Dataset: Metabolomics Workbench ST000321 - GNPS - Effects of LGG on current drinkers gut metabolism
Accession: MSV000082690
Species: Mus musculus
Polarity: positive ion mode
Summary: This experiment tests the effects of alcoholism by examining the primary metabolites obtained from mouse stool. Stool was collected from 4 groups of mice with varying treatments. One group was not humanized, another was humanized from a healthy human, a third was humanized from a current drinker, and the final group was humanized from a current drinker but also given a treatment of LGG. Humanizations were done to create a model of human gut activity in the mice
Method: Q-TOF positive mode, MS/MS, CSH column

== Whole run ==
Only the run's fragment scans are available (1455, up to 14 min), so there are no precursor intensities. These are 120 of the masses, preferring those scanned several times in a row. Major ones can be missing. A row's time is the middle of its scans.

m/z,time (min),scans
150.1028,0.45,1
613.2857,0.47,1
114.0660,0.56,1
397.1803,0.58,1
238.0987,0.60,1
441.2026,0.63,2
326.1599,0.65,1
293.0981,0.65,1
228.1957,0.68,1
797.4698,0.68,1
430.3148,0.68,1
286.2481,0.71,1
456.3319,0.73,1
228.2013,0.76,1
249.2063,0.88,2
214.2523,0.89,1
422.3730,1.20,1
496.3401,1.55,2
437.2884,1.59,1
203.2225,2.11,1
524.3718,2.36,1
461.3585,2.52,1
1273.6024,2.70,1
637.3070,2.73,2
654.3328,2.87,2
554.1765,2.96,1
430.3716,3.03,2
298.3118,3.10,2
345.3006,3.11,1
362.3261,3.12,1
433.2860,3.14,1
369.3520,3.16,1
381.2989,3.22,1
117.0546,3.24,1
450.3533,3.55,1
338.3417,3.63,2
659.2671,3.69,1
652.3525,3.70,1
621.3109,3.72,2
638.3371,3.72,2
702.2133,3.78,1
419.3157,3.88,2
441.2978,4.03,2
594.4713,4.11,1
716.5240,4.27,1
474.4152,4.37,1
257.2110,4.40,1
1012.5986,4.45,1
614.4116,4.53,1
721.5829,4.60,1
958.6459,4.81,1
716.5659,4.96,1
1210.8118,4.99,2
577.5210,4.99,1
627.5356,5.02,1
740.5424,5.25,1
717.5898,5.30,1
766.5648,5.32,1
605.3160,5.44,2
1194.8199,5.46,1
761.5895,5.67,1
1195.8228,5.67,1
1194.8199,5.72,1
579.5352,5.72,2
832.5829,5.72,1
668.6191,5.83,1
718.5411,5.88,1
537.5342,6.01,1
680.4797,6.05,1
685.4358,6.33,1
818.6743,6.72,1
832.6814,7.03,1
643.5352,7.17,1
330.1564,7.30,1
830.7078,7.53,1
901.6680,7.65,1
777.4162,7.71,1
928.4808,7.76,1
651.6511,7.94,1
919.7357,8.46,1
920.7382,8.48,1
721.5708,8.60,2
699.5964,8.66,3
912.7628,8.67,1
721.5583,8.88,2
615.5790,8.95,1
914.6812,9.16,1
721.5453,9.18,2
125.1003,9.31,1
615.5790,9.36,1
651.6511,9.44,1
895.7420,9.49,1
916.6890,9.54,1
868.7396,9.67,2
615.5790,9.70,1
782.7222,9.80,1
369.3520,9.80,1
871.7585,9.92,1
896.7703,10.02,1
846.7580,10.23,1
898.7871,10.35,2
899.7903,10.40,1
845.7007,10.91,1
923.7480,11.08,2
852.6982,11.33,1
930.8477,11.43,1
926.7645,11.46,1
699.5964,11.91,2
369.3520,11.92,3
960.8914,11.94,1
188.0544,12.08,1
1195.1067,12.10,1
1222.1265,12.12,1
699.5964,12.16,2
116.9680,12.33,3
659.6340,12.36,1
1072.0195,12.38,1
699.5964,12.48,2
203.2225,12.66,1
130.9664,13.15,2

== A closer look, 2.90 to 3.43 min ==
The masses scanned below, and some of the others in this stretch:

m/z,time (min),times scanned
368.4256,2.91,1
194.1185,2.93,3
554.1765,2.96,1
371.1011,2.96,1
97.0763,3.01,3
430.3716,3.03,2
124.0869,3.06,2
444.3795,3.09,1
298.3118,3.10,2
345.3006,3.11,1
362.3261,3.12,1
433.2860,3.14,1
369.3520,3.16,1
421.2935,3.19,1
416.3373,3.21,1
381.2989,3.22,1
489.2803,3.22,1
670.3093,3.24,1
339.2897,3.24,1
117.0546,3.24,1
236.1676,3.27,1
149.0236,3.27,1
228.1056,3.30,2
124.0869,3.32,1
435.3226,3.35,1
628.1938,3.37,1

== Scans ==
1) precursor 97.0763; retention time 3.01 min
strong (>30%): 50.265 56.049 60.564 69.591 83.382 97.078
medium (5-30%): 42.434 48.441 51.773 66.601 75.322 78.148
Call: The ion is C5H9N2+. This scan alone may not settle the call. Some main peaks are unassigned, so the spectrum may be mixed.

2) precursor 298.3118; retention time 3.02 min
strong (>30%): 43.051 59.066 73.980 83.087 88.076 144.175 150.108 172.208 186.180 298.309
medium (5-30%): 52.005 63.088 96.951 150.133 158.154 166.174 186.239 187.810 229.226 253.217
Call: Small ions: 158.154 C9H20NO+, 88.076 C4H10NO+.

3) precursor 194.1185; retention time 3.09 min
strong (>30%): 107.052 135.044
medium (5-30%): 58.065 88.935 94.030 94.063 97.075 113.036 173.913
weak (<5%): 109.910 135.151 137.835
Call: The ion is C11H16NO2+. This scan alone may not settle the call. Some main peaks are unassigned, so the spectrum may be mixed.

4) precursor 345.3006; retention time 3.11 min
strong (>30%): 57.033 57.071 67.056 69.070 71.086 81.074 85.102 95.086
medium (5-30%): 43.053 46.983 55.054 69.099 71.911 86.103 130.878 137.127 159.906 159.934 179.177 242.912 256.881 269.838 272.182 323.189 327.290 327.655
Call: The ion is C20H41O4+. This scan alone may not settle the call.
Peaks: m/z 95.086 C7H11+; m/z 85.102 C6H13+; m/z 71.086 C5H11+; m/z 69.070 C5H9+; m/z 57.033 C3H5O+; m/z 55.054 C4H7+; m/z 43.053 C3H7+

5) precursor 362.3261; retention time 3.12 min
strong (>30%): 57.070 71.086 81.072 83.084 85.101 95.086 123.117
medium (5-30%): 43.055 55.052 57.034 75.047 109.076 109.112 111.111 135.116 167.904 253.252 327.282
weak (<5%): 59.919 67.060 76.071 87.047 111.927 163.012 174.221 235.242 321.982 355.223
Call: Best ion formula, uncertain: C20H44NO4+. This ion alone may not settle the call.
Peaks: m/z 253.252 C17H33O+; m/z 135.116 C10H15+; m/z 85.101 C6H13+; m/z 71.086 C5H11+; m/z 57.070 C4H9+; m/z 57.034 C3H5O+; m/z 43.055 C3H7+

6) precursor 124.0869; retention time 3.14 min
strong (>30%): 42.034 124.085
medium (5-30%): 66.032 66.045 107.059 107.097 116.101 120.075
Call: Best ion formula, uncertain: C6H10N3+.
Peaks: m/z 124.085 C6H10N3+ precursor; m/z 107.059 C6H7N2+ (loss of NH3); m/z 42.034 C2H4N+ (loss of C4H6N2)

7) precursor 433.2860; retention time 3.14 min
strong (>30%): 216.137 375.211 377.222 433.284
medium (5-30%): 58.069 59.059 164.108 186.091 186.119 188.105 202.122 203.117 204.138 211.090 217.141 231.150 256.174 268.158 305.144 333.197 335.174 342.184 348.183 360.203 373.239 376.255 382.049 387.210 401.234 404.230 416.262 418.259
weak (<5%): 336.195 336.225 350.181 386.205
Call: Likely formula C28H36N2O2 ([M+H]+, ion C28H37N2O2+).
Peaks: m/z 433.284 C28H37N2O2+ precursor; m/z 418.259 C27H34N2O2+•; m/z 377.222 C24H29N2O2+ (loss of C4H8); m/z 336.195 C22H26NO2+ (loss of C6H11N); m/z 335.174 C21H23N2O2+ (loss of C7H14); m/z 216.137 C14H18NO+; m/z 204.138 C13H18NO+; m/z 203.117 C12H15N2O+; m/z 202.122 C13H16NO+; m/z 186.091 C12H12NO+
Chance of each structure for C28H36N2O2 [M+H]+: CCOc1ccc2c(c1)C(C)=CC(C)(C)N2c1cc(OCC)cc2c1NC(C)(C)C=C2C 39%; something else 61%

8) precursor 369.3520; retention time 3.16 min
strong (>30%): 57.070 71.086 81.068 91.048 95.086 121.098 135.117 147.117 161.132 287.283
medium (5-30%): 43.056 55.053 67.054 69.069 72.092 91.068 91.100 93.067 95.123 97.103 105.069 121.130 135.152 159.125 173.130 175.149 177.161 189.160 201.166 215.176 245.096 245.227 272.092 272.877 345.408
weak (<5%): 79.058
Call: The ion is C27H45+.

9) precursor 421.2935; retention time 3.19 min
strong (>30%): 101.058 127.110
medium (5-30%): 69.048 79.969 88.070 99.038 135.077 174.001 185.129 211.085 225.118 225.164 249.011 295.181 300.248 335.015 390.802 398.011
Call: The ion is C23H42NaO5+. This ion alone may not settle the call.

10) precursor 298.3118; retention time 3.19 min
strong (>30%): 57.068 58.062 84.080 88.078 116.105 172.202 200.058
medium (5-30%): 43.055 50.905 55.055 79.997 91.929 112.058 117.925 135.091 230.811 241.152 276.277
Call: Small ions: 84.080 C5H10N+. Often a marker: 84.080 (lysine or pipecolate immonium); isomers are possible.

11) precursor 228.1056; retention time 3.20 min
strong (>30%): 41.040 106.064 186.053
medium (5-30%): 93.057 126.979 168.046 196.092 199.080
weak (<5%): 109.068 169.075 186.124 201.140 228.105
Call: Best ion formula, uncertain: C11H18NO2S+. This spectrum alone may not be enough to confirm it.
Peaks: m/z 228.105 C11H18NO2S+ precursor; m/z 106.064 C7H8N+; m/z 93.057 C6H7N+•

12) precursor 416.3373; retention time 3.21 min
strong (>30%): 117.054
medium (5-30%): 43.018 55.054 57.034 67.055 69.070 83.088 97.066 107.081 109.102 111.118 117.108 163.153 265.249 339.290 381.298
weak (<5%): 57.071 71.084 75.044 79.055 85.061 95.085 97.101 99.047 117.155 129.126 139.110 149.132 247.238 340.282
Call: Neutral losses: H2O + NH3 to 381.298. Small ions: 117.054 C5H9O3+, 107.081 C3H11N2O2+, 55.054 C4H7+, 43.018 C2H3O+. Candidate ion formulas, none certain: C23H46NO5+ 0.11.

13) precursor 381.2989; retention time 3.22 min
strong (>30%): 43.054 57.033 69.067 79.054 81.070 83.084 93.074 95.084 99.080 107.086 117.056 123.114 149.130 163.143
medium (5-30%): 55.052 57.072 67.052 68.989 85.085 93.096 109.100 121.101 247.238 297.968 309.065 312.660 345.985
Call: Small ions: 109.100 C8H13+, 99.080 C6H11O+, 81.070 C6H9+, 79.054 C6H7+, 57.033 C3H5O+, 43.054 C3H7+.

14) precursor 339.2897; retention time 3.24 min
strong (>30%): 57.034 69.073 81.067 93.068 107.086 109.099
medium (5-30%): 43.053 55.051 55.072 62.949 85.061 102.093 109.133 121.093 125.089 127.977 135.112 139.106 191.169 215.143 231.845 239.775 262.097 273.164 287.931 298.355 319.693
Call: Best ion formula, uncertain: C21H39O3+. Some main peaks are unassigned, so the spectrum may be mixed.

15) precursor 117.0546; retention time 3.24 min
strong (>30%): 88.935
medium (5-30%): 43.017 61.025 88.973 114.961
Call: Best ion formula, uncertain: C5H9O3+. Some main peaks are unassigned, so the spectrum may be mixed.

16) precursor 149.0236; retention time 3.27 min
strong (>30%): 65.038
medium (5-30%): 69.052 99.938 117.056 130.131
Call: The ion is C8H5O3+.
Peaks: m/z 65.038 C5H5+ (loss of C3O3)

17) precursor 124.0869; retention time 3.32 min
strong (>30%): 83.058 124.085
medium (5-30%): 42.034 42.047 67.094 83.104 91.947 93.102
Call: The ion is C6H10N3+. This scan alone may not settle the call. Some main peaks are unassigned, so the spectrum may be mixed.

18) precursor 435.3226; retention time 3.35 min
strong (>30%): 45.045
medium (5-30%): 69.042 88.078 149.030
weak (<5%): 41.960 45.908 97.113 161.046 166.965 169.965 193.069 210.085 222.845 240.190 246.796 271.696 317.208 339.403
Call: Candidate ion formulas, none certain: C25H43N2O4+ 0.11.

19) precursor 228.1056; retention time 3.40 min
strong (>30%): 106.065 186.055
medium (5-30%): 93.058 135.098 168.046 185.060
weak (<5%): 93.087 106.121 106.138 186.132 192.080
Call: Best ion formula, uncertain: C11H18NO2S+. This spectrum alone may not be enough to confirm it.
Peaks: m/z 168.046 C8H10NOS+ (loss of C3H8O); m/z 106.065 C7H8N+

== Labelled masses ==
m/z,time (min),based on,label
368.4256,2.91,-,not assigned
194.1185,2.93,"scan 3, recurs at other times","probably C11H16NO2+ (the spectrum may be mixed) (perhaps background, or a peak's tail)"
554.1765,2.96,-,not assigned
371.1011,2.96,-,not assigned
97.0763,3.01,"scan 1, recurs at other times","probably C5H9N2+ (the spectrum may be mixed) (perhaps background, or a peak's tail)"
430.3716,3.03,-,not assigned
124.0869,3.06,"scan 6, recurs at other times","tentatively C6H10N3+ (perhaps background, or a peak's tail)"
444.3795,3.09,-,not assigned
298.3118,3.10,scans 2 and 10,not assigned
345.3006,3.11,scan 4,probably C20H41O4+
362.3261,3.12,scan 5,tentatively C20H44NO4+
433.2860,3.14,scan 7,probably C28H36N2O2 [M+H]+
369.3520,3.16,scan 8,probably C27H45+
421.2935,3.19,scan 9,probably C23H42NaO5+
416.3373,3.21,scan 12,not assigned
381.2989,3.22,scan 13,not assigned
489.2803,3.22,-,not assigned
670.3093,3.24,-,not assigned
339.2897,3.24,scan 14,tentatively C21H39O3+ (the spectrum may be mixed)
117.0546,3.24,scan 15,tentatively C5H9O3+ (the spectrum may be mixed)
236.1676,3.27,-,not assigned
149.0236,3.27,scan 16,C8H5O3+
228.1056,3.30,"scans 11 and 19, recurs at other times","tentatively C11H18NO2S+ (perhaps background, or a peak's tail)"
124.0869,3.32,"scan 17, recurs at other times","probably C6H10N3+ (the spectrum may be mixed) (perhaps background, or a peak's tail)"
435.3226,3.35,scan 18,not assigned
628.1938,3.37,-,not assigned